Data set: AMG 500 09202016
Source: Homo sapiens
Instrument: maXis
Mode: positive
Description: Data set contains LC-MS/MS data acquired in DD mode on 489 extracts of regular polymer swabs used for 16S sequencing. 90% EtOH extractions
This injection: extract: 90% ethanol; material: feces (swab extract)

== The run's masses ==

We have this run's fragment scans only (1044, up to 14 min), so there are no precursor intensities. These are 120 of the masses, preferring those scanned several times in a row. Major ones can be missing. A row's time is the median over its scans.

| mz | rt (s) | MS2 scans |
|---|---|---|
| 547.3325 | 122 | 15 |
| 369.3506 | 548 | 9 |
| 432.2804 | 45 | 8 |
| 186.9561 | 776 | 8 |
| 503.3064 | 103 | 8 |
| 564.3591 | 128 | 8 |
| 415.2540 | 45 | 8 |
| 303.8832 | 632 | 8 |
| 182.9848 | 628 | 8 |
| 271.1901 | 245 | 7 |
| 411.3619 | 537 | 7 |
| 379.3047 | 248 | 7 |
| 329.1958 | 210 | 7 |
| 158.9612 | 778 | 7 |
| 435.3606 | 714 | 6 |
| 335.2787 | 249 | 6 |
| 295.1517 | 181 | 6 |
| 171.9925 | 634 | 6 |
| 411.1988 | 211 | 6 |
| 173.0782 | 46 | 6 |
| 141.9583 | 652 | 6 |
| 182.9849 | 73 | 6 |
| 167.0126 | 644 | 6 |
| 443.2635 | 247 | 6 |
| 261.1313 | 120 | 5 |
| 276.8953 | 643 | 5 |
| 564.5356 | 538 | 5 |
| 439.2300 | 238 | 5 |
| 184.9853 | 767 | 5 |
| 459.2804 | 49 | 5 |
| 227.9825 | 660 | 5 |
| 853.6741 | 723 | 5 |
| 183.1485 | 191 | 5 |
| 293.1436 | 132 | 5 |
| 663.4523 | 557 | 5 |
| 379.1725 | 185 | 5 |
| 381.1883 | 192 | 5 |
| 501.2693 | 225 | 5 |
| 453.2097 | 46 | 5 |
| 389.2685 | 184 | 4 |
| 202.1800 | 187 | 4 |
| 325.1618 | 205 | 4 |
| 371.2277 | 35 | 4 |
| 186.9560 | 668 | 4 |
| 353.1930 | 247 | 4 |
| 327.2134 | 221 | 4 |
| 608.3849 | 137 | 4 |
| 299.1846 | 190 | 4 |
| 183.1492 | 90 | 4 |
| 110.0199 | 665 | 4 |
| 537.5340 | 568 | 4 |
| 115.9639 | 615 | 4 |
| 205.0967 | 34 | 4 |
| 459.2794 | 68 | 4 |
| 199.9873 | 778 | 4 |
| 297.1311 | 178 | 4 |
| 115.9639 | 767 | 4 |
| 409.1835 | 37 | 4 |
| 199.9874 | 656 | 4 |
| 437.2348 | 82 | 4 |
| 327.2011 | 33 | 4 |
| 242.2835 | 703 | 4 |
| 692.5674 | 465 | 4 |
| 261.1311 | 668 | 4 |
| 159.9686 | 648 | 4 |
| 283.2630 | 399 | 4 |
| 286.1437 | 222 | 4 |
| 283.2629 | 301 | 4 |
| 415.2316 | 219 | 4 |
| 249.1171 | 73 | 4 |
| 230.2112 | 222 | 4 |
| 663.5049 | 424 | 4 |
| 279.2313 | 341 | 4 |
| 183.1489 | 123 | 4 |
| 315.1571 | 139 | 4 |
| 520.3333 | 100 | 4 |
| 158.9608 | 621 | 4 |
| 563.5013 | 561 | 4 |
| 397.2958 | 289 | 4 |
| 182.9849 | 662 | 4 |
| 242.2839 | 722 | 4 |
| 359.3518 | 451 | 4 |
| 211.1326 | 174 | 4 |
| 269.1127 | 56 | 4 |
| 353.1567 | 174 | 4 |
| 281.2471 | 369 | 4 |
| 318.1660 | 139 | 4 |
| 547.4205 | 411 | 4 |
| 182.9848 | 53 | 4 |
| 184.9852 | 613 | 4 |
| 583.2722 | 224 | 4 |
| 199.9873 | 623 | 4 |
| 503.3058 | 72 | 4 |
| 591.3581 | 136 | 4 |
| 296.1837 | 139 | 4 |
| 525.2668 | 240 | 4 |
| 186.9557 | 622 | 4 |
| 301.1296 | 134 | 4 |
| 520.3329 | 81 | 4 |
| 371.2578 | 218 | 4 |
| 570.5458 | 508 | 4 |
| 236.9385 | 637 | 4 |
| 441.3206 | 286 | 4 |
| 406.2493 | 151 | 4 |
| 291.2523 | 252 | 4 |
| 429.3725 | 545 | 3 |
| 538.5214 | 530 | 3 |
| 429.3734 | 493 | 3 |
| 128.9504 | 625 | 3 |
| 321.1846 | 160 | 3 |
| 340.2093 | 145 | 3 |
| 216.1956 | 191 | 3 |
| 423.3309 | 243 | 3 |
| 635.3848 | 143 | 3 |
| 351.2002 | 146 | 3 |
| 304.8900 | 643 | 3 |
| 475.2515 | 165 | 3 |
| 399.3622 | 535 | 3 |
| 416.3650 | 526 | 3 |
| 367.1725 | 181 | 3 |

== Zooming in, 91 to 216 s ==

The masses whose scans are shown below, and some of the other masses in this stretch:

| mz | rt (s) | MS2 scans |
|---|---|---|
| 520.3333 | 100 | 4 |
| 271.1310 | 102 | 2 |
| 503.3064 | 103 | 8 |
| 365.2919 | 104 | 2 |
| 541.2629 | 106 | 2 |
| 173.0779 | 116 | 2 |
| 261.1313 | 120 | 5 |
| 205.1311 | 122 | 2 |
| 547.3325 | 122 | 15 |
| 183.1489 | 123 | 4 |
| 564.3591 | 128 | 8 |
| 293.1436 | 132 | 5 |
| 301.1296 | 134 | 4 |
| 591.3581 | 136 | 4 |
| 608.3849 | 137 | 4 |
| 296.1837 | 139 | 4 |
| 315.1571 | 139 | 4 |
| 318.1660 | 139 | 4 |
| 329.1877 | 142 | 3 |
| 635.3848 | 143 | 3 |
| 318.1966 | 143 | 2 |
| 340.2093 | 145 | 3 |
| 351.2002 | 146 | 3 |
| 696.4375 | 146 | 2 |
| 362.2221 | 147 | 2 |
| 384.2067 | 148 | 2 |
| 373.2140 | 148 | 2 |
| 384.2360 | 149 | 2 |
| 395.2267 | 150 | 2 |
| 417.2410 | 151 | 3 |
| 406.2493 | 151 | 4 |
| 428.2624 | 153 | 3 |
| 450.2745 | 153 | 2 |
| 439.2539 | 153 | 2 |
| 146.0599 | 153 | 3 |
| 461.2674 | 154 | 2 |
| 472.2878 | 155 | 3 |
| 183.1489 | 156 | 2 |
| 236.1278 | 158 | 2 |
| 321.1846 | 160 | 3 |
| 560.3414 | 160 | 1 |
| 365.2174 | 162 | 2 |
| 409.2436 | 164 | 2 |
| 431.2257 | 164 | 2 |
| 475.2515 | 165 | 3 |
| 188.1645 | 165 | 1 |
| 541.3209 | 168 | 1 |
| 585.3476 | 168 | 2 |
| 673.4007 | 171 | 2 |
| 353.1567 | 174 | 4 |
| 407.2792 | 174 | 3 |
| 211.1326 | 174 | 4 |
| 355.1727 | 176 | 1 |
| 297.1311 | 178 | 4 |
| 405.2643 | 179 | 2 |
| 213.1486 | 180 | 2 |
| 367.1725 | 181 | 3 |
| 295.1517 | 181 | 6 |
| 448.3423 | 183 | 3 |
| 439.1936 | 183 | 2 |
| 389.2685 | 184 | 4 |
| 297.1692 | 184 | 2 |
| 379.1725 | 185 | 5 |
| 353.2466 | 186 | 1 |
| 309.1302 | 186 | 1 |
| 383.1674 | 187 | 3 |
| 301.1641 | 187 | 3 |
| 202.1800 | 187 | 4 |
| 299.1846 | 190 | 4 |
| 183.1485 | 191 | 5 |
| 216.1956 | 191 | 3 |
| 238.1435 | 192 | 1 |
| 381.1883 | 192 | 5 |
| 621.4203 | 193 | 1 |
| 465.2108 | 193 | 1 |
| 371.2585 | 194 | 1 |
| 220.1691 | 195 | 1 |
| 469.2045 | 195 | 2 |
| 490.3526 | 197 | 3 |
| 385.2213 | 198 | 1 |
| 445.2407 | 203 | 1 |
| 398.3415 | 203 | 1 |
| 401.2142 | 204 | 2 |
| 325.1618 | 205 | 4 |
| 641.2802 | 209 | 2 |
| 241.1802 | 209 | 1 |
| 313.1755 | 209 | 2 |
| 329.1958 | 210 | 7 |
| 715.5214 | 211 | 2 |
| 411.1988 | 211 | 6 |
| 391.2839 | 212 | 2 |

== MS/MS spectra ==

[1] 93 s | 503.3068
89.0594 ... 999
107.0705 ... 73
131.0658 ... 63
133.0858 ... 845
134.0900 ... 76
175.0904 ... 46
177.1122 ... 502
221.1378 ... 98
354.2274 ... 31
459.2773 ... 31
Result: Tentative: undecaethylene glycol (C22H46O12, [M+H]+), C(COCCOCCOCCO)OCCOCCOCCOCCOCCOCCOCCO, or a close isomer. (Organic oxygen compounds > Organooxygen compounds).
Assigned peaks:
221.1378 = C10H21O5+
177.1122 = C8H17O4+
133.0858 = C6H13O3+
107.0705 = C4H11O3+
89.0594 = C4H9O2+

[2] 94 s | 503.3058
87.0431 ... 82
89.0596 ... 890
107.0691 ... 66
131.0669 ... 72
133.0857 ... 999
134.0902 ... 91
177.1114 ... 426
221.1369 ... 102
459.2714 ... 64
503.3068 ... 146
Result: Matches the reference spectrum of undecaethylene glycol. Formula C22H46O12, ion [M+H]+, structure OCCOCCOCCOCCOCCOCCOCCOCCOCCOCCOCCO. Compound class: Organooxygen compounds.
Assigned peaks:
503.3068 = C22H47O12+ (precursor)
221.1369 = C10H21O5+ (*CCOCCOCCOCCOCCO)
177.1114 = C8H17O4+ (*CCOCCOCCOCCO)
133.0857 = C6H13O3+ (*CCOCCOCCO)
107.0691 = C4H11O3+ (*OCCOCCO)
89.0596 = C4H9O2+ (*CCOCCO)
87.0431 = C4H7O2+

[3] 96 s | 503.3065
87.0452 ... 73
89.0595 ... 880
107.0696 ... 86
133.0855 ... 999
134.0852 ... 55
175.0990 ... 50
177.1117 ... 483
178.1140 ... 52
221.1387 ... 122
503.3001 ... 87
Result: Tentative: undecaethylene glycol (C22H46O12, [M+H]+), OCCOCCOCCOCCOCCOCCOCCOCCOCCOCCOCCO, or a close isomer. Compound class: Organooxygen compounds.
Assigned peaks:
503.3001 = C22H47O12+ (precursor)
221.1387 = C10H21O5+
177.1117 = C8H17O4+
133.0855 = C6H13O3+
107.0696 = C4H11O3+
89.0595 = C4H9O2+

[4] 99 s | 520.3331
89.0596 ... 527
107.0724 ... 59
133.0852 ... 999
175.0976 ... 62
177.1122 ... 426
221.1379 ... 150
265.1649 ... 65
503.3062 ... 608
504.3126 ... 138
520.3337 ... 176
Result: Appears at about the same time as scan 2, and the two masses fit one molecule, C22H46O12, as [M+H]+ there and [M+NH4]+ here. Level 3: C22H46O12 | [M+NH4]+ | undecaethylene glycol or isomer | OCCOCCOCCOCCOCCOCCOCCOCCOCCOCCOCCO. Belongs to Organic oxygen compounds / Organooxygen compounds.
Assigned peaks:
520.3337 = C22H50NO12+ (precursor)
503.3062 = C22H47O12+ loss of NH3
221.1379 = C10H21O5+
177.1122 = C8H17O4+
133.0852 = C6H13O3+
89.0596 = C4H9O2+

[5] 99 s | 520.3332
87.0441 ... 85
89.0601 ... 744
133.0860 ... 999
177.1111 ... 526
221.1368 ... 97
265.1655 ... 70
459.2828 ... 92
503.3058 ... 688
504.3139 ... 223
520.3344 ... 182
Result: Appears at about the same time as scan 2, and the two masses fit one molecule, C22H46O12, as [M+H]+ there and [M+NH4]+ here. Level 3: C22H46O12 | [M+NH4]+ | undecaethylene glycol or isomer | OCCOCCOCCOCCOCCOCCOCCOCCOCCOCCOCCO. (Organic oxygen compounds / Organooxygen compounds).
Assigned peaks:
520.3344 = C22H50NO12+ (precursor)
503.3058 = C22H47O12+ loss of NH3
221.1368 = C10H21O5+
177.1111 = C8H17O4+
133.0860 = C6H13O3+
89.0601 = C4H9O2+
87.0441 = C4H7O2+

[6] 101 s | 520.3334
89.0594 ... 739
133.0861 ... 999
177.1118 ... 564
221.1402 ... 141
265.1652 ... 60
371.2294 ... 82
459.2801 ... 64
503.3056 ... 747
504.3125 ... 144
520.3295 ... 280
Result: Elutes with scan 2, and the two masses fit one molecule, C22H46O12, as [M+H]+ there and [M+NH4]+ here. Formula C22H46O12, ion [M+NH4]+. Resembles undecaethylene glycol (OCCOCCOCCOCCOCCOCCOCCOCCOCCOCCOCCO) but not peak for peak; possibly an isomer. Belongs to Organic oxygen compounds > Organooxygen compounds.
Assigned peaks:
520.3295 = C22H50NO12+ (precursor)
503.3056 = C22H47O12+ loss of NH3
221.1402 = C13H19NO2+•
177.1118 = C8H17O4+
133.0861 = C6H13O3+
89.0594 = C4H9O2+

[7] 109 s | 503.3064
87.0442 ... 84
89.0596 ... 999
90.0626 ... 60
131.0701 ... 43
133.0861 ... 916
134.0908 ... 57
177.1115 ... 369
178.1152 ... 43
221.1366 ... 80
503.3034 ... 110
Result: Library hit: undecaethylene glycol; C22H46O12; [M+H]+; OCCOCCOCCOCCOCCOCCOCCOCCOCCOCCOCCO. Isomers are not excluded. (Organooxygen compounds).
Assigned peaks:
503.3034 = C22H47O12+ (precursor)
221.1366 = C10H21O5+ (*CCOCCOCCOCCOCCO)
177.1115 = C8H17O4+ (*CCOCCOCCOCCO)
133.0861 = C6H13O3+ (*CCOCCOCCO)
131.0701 = C6H11O3+
89.0596 = C4H9O2+ (*CCOCCO)
87.0442 = C4H7O2+

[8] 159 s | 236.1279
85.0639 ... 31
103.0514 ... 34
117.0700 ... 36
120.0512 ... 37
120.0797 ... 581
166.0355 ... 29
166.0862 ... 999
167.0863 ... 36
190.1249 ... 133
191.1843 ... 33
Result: C13H17NO3, [M+H]+: Phe-C4:0 or an isomer (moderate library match). CCCC(=O)NC(Cc1ccccc1)C(=O)O.
Assigned peaks:
166.0862 = C9H12NO2+ loss of C4H6O
120.0797 = C8H10N+ loss of C5H8O3

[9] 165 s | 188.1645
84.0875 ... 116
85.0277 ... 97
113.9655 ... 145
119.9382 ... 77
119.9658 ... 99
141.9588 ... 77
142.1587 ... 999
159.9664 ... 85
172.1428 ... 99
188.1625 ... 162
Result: Ion C10H22NO2+, likely [M+H]+ of C10H21NO2; structure open. (p = 0.93). Likely class: Carboxylic acids and derivatives.
Assigned peaks:
188.1625 = C10H22NO2+ (precursor)
142.1587 = C9H20N+ loss of CH2O2
85.0277 = C4H5O2+

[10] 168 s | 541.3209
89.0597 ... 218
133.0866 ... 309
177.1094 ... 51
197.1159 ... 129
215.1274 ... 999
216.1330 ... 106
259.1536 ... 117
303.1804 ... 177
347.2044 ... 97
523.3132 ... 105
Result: Ion C25H49O12+, likely [M+H]+ of C25H48O12; structure open. (p = 0.94).
Assigned peaks:
523.3132 = C25H47O11+ loss of H2O
347.2044 = C17H31O7+ loss of C8H18O5
303.1804 = C15H27O6+
259.1536 = C13H23O5+
215.1274 = C11H19O4+
197.1159 = C11H17O3+
133.0866 = C6H13O3+
89.0597 = C4H9O2+
Candidates for C25H48O12 [M+H]+, with the chance of each:
O=C(O)CCCCCCCC(=O)OCCOCCOCCOCCOCCOCCOCCOCCO (in silico) 19%
something else 81%

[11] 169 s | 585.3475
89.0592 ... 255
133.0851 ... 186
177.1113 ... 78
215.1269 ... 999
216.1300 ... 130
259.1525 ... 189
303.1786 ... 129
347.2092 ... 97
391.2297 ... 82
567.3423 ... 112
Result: Ion C27H53O13+, likely [M+H]+ of C27H52O13; structure open. (p = 0.91).
Assigned peaks:
391.2297 = C19H35O8+ loss of C8H18O5
303.1786 = C15H27O6+
259.1525 = C13H23O5+
215.1269 = C11H19O4+
177.1113 = C8H17O4+
133.0851 = C6H13O3+
89.0592 = C4H9O2+
Candidates for C27H52O13 [M+H]+, with the chance of each:
O=C(O)CCCCCCCC(=O)OCCOCCOCCOCCOCCOCCOCCOCCOCCO (in silico) 9%
O=C(CCCCCCCC(=O)OCCOCCOCCOCCOCCO)OCCOCCOCCOCCO (in silico) 8%
something else 83%

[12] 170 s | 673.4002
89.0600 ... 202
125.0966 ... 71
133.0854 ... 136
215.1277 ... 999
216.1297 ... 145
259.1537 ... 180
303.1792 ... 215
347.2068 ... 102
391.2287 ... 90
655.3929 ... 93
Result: Ion C31H61O15+, likely [M+H]+ of C31H60O15; structure open. (p = 0.96).
Assigned peaks:
347.2068 = C17H31O7+
303.1792 = C15H27O6+
259.1537 = C13H23O5+
215.1277 = C11H19O4+
133.0854 = C6H13O3+
125.0966 = C8H13O+
89.0600 = C4H9O2+
Candidates for C31H60O15 [M+H]+, with the chance of each:
O=C(O)CCCCCCCC(=O)OCCOCCOCCOCCOCCOCCOCCOCCOCCOCCOCCO (in silico) 22%
something else 78%

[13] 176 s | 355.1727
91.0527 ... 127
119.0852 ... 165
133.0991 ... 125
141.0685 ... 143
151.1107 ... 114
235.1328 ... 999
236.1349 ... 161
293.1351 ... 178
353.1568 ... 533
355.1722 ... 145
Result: Ion C18H27O7+, likely [M+H]+ of C18H26O7; structure open. (p = 0.90).
Assigned peaks:
355.1722 = C18H27O7+ (precursor)
235.1328 = C14H19O3+ loss of C4H8O4
151.1107 = C10H15O+
141.0685 = C11H9+
119.0852 = C9H11+
Candidates for C18H26O7 [M+H]+, with the chance of each:
CC(=O)OCC(OC(C)=O)C(OC(C)=O)C1CC(C)=C(C)CC1C=O 19%
something else 81%

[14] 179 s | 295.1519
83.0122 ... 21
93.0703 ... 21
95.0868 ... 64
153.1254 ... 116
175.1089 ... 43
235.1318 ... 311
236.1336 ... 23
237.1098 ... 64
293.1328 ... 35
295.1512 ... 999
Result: Ion C14H24NaO5+, likely [M+Na]+ of C14H24O5; structure open. (p = 0.91).
Assigned peaks:
295.1512 = C14H24NaO5+ (precursor)
237.1098 = C11H18NaO4+ loss of C3H6O
235.1318 = C14H19O3+
175.1089 = C10H16NaO+ loss of C4H8O4
153.1254 = C8H18NaO+ loss of C6H6O4
93.0703 = C7H9+
83.0122 = C4H3O2+
Candidates for C14H24O5 [M+Na]+, with the chance of each:
CC(=O)OC1CC(C(C)(C)O)C(OC(C)=O)CC1C 32%
CC(=O)OCC(C)C1OCC(OC(C)=O)C(C)C1C 5%
CCC1(C(C)C)OC(OC(C)=O)C(OC(C)=O)C1C 5%
[(3R,4S)-2-acetyloxy-4,5,5-triethyloxolan-3-yl] acetate, CCC1C(OC(C)=O)C(OC(C)=O)OC1(CC)CC 4%
something else 54%

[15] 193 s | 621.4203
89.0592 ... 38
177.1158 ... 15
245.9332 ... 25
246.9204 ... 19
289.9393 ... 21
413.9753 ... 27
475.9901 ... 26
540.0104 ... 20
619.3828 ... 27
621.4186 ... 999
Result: Best ion formula, uncertain: C30H62NaO11+. This ion alone may not settle the call.

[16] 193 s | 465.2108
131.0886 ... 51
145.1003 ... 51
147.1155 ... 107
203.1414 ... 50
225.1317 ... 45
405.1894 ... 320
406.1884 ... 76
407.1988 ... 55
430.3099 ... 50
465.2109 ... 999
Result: Best ion formula, uncertain: C24H33O9+. A better scan would help confirm this. (p = 0.81).
Assigned peaks:
465.2109 = C24H33O9+ (precursor)
405.1894 = C22H29O7+ loss of C2H4O2
225.1317 = C9H21O6+
203.1414 = C14H19O+
147.1155 = C11H15+
145.1003 = C11H13+

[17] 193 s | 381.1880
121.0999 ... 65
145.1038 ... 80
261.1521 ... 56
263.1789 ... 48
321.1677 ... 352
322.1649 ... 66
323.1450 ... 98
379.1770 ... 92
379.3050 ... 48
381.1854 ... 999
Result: Best ion formula, uncertain: C18H30NaO7+. (p = 0.79).
Assigned peaks:
381.1854 = C18H30NaO7+ (precursor)
323.1450 = C15H24NaO6+ loss of C3H6O
121.0999 = C9H13+
Candidates for C18H30O7 [M+Na]+, with the chance of each:
Methyl 7alpha-acetoxydeacetylbotryoloate, COC(=O)C1C(C)CC(O)C2C(C)(C)C(OC(C)=O)C(C)(CO)C12O 14%
something else 86%

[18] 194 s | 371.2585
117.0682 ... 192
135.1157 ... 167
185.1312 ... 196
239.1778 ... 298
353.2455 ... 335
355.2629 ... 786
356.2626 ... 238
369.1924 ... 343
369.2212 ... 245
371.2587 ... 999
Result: Best ion formula, uncertain: C24H35O3+. A better scan would help confirm this.

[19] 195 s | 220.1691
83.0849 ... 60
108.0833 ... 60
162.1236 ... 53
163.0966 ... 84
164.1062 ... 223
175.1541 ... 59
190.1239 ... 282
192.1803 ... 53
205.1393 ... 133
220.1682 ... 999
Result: Ion C14H22NO+, likely [M+H]+ of C14H21NO; structure open.

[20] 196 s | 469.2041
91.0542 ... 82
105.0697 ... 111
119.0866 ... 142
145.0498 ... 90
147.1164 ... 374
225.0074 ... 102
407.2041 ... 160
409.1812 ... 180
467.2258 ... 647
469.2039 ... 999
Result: Ion C21H34NaO10+, likely [M+Na]+ of C21H34O10; structure open. This ion alone may not settle the call. (p = 0.84).
Assigned peaks:
469.2039 = C21H34NaO10+ (precursor)
409.1812 = C19H30NaO8+ loss of C2H4O2
407.2041 = C20H32NaO7+ loss of CH2O3
147.1164 = C11H15+
145.0498 = C6H9O4+
105.0697 = C8H9+
91.0542 = C7H7+

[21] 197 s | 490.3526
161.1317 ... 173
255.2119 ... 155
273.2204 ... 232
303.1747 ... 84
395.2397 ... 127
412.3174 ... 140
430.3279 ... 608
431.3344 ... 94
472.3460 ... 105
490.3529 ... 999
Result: Best ion formula, uncertain: C29H48NO5+. A better scan would help confirm this. (p = 0.79).
Assigned peaks:
490.3529 = C29H48NO5+ (precursor)
430.3279 = C27H44NO3+ loss of C2H4O2
273.2204 = C19H29O+
161.1317 = C12H17+

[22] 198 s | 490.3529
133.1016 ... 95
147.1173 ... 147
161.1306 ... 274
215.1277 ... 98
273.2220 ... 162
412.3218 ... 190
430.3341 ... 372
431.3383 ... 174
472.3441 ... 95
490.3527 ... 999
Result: Best ion formula, uncertain: C29H48NO5+.

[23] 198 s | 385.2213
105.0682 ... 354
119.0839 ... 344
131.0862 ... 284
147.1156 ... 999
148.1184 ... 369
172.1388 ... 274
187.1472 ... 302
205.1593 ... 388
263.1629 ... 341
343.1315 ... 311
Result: Best ion formula, uncertain: C20H33O7+. A better scan would help confirm this.

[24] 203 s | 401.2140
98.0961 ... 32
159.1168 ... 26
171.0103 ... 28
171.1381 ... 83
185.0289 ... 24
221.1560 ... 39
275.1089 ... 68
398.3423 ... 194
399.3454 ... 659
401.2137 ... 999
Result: Ion formula C18H34NaO8+; adduct and structure open. A better scan would help confirm this.

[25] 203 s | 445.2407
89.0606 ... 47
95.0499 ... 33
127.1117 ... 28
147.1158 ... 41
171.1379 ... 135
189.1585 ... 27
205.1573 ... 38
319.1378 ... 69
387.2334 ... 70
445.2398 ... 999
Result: Ion C20H38NaO9+, likely [M+Na]+ of C20H38O9; structure open. (p = 0.93).
Assigned peaks:
445.2398 = C20H38NaO9+ (precursor)
387.2334 = C18H36NaO7+ loss of C2H2O2
319.1378 = C14H23O8+
205.1573 = C14H21O+
171.1379 = C10H19O2+
147.1158 = C11H15+
127.1117 = C8H15O+
95.0499 = C6H7O+
Candidates for C20H38O9 [M+Na]+, with the chance of each:
CCCCCCCC(=O)OCCOCCOCCOCCOCCOCC(=O)O 52%
CCCCC(CC)C(=O)OCCOCCOCCOCCOCCOCC(=O)O 7%
something else 41%

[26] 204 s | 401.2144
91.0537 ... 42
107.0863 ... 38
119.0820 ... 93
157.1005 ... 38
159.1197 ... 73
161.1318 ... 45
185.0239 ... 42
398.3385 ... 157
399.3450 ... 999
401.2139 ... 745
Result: Ion formula C18H34NaO8+; adduct and structure open. A better scan would help confirm this. Some main peaks are unassigned, so the spectrum may be mixed.

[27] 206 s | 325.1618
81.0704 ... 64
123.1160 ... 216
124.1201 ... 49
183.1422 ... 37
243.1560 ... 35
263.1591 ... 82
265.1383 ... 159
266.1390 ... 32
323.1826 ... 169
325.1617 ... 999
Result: Best ion formula, uncertain: C15H26NaO6+. A better scan would help confirm this.

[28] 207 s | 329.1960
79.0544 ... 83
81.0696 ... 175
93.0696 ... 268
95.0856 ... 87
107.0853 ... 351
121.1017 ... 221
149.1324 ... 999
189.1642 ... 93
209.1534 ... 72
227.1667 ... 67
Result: Ion C17H29O6+, likely [M+H]+ of C17H28O6; structure open. (p = 0.87). Likely class: Carboxylic acids and derivatives.
Assigned peaks:
209.1534 = C13H21O2+ loss of C4H8O4
189.1642 = C14H21+ loss of C3H8O6
149.1324 = C11H17+ loss of C6H12O6
121.1017 = C9H13+
107.0853 = C8H11+
95.0856 = C7H11+
93.0696 = C7H9+
81.0696 = C6H9+
79.0544 = C6H7+

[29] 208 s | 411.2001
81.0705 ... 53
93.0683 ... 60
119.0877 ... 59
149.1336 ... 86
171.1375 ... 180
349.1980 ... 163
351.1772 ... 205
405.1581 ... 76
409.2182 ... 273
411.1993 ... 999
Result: Best ion formula, uncertain: C19H32NaO8+. A better scan would help confirm this.

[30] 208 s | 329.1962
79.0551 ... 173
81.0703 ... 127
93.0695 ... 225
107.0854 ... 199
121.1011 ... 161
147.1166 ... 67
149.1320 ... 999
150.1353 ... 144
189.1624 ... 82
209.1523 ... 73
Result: Ion C17H29O6+, likely [M+H]+ of C17H28O6; structure open. (p = 0.87). Likely class: Carboxylic acids and derivatives.
Assigned peaks:
209.1523 = C13H21O2+ loss of C4H8O4
189.1624 = C14H21+ loss of C3H8O6
149.1320 = C11H17+ loss of C6H12O6
147.1166 = C11H15+ loss of C6H14O6
121.1011 = C9H13+
107.0854 = C8H11+
93.0695 = C7H9+
81.0703 = C6H9+

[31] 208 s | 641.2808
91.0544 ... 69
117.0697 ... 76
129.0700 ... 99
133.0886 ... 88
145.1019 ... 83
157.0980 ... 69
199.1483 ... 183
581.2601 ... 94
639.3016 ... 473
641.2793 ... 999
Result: Neutral losses: C2H4O2 to 581.2601. By mass alone: 129.0700 C10H9+, 117.0697 C9H9+, 91.0544 C7H7+.

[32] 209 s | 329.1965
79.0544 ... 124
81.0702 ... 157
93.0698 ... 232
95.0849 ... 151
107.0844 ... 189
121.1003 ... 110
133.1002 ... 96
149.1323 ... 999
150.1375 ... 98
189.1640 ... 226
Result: Ion C17H29O6+, likely [M+H]+ of C17H28O6; structure open. (p = 0.86). Likely class: Carboxylic acids and derivatives.
Assigned peaks:
189.1640 = C14H21+ loss of C3H8O6
149.1323 = C11H17+ loss of C6H12O6
133.1002 = C10H13+ loss of C7H16O6
121.1003 = C9H13+
107.0844 = C8H11+
95.0849 = C7H11+
93.0698 = C7H9+
81.0702 = C6H9+
79.0544 = C6H7+

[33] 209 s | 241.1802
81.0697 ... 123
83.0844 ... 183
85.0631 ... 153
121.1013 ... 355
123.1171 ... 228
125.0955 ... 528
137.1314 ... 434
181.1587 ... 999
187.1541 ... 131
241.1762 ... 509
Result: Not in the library, but it fragments like FA 12:1;O offset by +26.0157 = +C2H2. Formula C14H24O3, [M+H]+. The link is tentative.
Assigned peaks:
181.1587 = C12H21O+ loss of C2H4O2
137.1314 = C10H17+ loss of C4H8O3
125.0955 = C8H13O+ loss of C6H12O2
123.1171 = C9H15+ loss of C5H10O3
121.1013 = C9H13+ loss of C5H12O3
83.0844 = C6H11+ loss of C8H14O3
81.0697 = C6H9+ loss of C8H16O3

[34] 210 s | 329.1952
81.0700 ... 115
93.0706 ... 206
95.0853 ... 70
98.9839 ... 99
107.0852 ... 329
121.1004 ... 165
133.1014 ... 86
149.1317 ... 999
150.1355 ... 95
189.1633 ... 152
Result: Ion C17H29O6+, likely [M+H]+ of C17H28O6; structure open. (p = 0.86). Likely class: Carboxylic acids and derivatives.
Assigned peaks:
189.1633 = C14H21+ loss of C3H8O6
149.1317 = C11H17+ loss of C6H12O6
133.1014 = C10H13+ loss of C7H16O6
121.1004 = C9H13+
107.0852 = C8H11+
95.0853 = C7H11+
93.0706 = C7H9+
81.0700 = C6H9+

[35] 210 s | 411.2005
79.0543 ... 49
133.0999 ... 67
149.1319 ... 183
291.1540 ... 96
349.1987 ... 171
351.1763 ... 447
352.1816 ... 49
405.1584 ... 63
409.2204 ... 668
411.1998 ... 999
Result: Ion C19H32NaO8+, likely [M+Na]+ of C19H32O8; structure open. (p = 0.86).
Assigned peaks:
411.1998 = C19H32NaO8+ (precursor)
351.1763 = C17H28NaO6+ loss of C2H4O2
349.1987 = C18H30NaO5+ loss of CH2O3
291.1540 = C15H24NaO4+ loss of C4H8O4
149.1319 = C11H17+
133.0999 = C10H13+
79.0543 = C6H7+

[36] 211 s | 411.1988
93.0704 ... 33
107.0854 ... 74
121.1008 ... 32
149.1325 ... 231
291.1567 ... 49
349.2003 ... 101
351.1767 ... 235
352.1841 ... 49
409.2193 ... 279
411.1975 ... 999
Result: Ion C19H32NaO8+, likely [M+Na]+ of C19H32O8; structure open. (p = 0.95). Likely class: Carboxylic acids and derivatives.
Assigned peaks:
411.1975 = C19H32NaO8+ (precursor)
351.1767 = C17H28NaO6+ loss of C2H4O2
149.1325 = C11H17+
121.1008 = C9H13+
107.0854 = C8H11+
93.0704 = C7H9+

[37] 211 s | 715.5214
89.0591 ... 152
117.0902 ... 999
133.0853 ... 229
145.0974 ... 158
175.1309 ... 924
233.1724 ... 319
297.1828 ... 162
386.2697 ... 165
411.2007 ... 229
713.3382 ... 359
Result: Best ion formula, uncertain: C36H75O13+.

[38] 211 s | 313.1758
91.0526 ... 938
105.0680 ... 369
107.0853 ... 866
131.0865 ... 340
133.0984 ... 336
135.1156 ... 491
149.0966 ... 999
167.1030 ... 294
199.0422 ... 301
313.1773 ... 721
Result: Best ion formula, uncertain: C18H26NaO3+. This ion alone may not settle the call. (p = 0.65).
Assigned peaks:
313.1773 = C18H26NaO3+ (precursor)
167.1030 = C8H16NaO2+ loss of C10H10O
149.0966 = C10H13O+ loss of C8H13NaO2
135.1156 = C10H15+ loss of C8H11NaO3
107.0853 = C8H11+

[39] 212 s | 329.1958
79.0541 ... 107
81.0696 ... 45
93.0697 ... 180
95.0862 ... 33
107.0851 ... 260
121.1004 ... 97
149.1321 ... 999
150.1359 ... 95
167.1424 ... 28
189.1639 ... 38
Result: Ion C17H29O6+, likely [M+H]+ of C17H28O6; structure open. (p = 0.90). Likely class: Carboxylic acids and derivatives.
Assigned peaks:
149.1321 = C11H17+ loss of C6H12O6
121.1004 = C9H13+
107.0851 = C8H11+
93.0697 = C7H9+
81.0696 = C6H9+
79.0541 = C6H7+

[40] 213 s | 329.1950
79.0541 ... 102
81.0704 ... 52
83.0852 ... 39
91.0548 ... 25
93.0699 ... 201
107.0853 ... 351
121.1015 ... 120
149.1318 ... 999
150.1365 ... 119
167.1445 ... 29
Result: Ion C17H29O6+, likely [M+H]+ of C17H28O6; structure open. (p = 0.90). Likely class: Carboxylic acids and derivatives.
Assigned peaks:
149.1318 = C11H17+ loss of C6H12O6
121.1015 = C9H13+
107.0853 = C8H11+
93.0699 = C7H9+
81.0704 = C6H9+
79.0541 = C6H7+

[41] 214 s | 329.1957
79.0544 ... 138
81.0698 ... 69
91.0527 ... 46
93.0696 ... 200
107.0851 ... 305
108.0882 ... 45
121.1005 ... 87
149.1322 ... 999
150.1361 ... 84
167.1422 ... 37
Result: Ion C17H29O6+, likely [M+H]+ of C17H28O6; structure open. (p = 0.89). Likely class: Carboxylic acids and derivatives.
Assigned peaks:
149.1322 = C11H17+ loss of C6H12O6
121.1005 = C9H13+
107.0851 = C8H11+
93.0696 = C7H9+
81.0698 = C6H9+
79.0544 = C6H7+

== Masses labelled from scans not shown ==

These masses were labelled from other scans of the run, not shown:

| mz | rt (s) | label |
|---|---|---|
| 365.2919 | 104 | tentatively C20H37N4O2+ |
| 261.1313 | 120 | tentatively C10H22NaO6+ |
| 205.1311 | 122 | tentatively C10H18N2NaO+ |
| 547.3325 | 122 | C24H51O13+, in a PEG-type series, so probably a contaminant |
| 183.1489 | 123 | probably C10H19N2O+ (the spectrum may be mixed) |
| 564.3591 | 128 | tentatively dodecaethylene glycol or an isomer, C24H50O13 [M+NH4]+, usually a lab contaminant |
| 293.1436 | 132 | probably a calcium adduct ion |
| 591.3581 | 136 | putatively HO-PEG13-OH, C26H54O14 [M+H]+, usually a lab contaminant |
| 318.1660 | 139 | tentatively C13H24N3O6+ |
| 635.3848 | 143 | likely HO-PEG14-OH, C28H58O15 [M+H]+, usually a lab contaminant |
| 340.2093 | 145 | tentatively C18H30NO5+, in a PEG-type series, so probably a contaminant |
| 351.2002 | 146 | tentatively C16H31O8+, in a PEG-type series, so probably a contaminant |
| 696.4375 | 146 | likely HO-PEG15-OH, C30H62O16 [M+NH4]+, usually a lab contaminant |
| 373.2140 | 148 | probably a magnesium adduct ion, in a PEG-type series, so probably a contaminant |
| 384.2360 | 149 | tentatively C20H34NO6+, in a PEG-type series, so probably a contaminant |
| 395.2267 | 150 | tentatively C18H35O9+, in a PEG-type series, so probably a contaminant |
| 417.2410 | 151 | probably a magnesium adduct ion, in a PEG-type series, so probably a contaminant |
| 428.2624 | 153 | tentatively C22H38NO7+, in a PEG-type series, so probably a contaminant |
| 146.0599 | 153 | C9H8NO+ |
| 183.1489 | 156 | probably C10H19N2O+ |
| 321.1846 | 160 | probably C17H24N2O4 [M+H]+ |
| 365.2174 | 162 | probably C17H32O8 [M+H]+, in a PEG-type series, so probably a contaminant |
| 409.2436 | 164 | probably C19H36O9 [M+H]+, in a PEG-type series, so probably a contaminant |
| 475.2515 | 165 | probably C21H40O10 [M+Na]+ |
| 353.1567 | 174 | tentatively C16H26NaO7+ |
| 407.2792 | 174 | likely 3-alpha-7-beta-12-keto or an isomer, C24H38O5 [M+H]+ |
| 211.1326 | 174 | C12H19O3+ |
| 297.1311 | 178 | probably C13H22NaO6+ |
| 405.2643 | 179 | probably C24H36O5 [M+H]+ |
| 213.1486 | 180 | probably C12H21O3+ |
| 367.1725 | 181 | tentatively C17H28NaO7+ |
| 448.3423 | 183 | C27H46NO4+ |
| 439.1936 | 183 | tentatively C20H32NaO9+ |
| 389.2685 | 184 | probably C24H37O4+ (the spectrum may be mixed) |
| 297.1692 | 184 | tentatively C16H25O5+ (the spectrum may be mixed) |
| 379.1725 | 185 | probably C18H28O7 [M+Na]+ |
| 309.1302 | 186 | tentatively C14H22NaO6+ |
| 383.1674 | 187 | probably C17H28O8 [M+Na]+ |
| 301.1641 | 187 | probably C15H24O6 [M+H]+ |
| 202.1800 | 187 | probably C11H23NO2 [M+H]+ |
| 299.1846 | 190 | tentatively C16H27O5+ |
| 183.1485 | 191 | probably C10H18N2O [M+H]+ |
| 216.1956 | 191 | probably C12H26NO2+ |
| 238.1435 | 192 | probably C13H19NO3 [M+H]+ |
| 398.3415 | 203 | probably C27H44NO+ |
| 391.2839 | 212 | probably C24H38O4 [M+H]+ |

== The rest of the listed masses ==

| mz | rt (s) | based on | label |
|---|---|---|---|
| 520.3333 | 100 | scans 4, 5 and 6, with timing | probably [M+NH4]+ of the molecule that gives 503.3064 (putatively undecaethylene glycol), usually a lab contaminant |
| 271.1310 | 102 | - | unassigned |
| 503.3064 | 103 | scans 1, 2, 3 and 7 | putatively undecaethylene glycol, C22H46O12 [M+H]+, usually a lab contaminant |
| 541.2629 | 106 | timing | probably [M+K]+ of the molecule that gives 503.3064 (putatively undecaethylene glycol), usually a lab contaminant |
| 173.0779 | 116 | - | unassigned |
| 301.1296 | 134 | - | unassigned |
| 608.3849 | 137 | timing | probably [M+NH4]+ of the molecule that gives 591.3581 (putatively HO-PEG13-OH), usually a lab contaminant |
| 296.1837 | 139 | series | likely an ethoxylated polymer, in a series 44.026 Da apart in neutral mass |
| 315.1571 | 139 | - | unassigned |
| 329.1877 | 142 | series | likely an ethoxylated polymer, in a series 44.026 Da apart in neutral mass |
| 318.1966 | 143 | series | likely an ethoxylated polymer, in a series 44.026 Da apart in neutral mass |
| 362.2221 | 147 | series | likely an ethoxylated polymer, in a series 44.026 Da apart in neutral mass |
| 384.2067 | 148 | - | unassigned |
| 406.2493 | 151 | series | likely an ethoxylated polymer, in a series 44.026 Da apart in neutral mass |
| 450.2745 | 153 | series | likely an ethoxylated polymer, in a series 44.026 Da apart in neutral mass |
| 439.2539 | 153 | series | likely an ethoxylated polymer, in a series 44.026 Da apart in neutral mass |
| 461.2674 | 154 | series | likely an ethoxylated polymer, in a series 44.026 Da apart in neutral mass |
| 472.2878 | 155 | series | likely an ethoxylated polymer, in a series 44.026 Da apart in neutral mass |
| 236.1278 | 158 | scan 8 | tentatively Phe-C4:0 or an isomer, C13H17NO3 [M+H]+ |
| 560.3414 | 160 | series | likely an ethoxylated polymer, in a series 44.026 Da apart in neutral mass |
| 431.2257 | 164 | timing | probably [M+Na]+ of the molecule that gives 409.2436 (C19H36O9), in a PEG-type series, so probably a contaminant |
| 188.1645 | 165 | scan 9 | probably C10H21NO2 [M+H]+ |
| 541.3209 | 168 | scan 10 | probably C25H48O12 [M+H]+, in a PEG-type series, so probably a contaminant |
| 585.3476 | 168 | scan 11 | probably C27H52O13 [M+H]+, in a PEG-type series, so probably a contaminant |
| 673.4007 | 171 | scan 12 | probably C31H60O15 [M+H]+ |
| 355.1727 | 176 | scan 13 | probably C18H26O7 [M+H]+ |
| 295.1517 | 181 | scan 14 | probably C14H24O5 [M+Na]+ |
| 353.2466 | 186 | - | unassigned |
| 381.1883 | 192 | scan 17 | tentatively C18H30NaO7+ |
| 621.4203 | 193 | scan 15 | tentatively C30H62NaO11+ |
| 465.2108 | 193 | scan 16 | tentatively C24H33O9+ |
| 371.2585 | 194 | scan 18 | tentatively C24H35O3+ |
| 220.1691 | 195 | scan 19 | probably C14H21NO [M+H]+ |
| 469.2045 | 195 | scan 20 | probably C21H34O10 [M+Na]+ |
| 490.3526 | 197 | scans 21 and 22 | tentatively C29H48NO5+ |
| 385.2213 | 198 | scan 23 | tentatively C20H33O7+ |
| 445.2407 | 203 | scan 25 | probably C20H38O9 [M+Na]+ |
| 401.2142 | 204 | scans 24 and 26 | probably C18H34NaO8+ |
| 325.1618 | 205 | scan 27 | tentatively C15H26NaO6+ |
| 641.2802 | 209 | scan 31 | unassigned |
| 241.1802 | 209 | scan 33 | probably C14H24O3 [M+H]+ |
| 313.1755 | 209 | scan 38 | tentatively C18H26NaO3+ |
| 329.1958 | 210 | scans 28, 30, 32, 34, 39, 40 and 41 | probably C17H28O6 [M+H]+ |
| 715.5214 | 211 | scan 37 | tentatively C36H75O13+ |
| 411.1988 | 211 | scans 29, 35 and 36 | probably C19H32O8 [M+Na]+ |

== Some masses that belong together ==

- At 103 s, 3 masses probably come from one molecule, putatively undecaethylene glycol (C22H46O12), usually a lab contaminant: 503.3064 [M+H]+, 520.3333 [M+NH4]+ and 541.2629 [M+K]+.
- At 136 s, 2 masses probably come from one molecule, putatively HO-PEG13-OH (C26H54O14), usually a lab contaminant: 591.3581 [M+H]+ and 608.3849 [M+NH4]+.
- At 164 s, 2 masses probably come from one molecule, C19H36O9, in a PEG-type series, so probably a contaminant: 409.2436 [M+H]+ and 431.2257 [M+Na]+.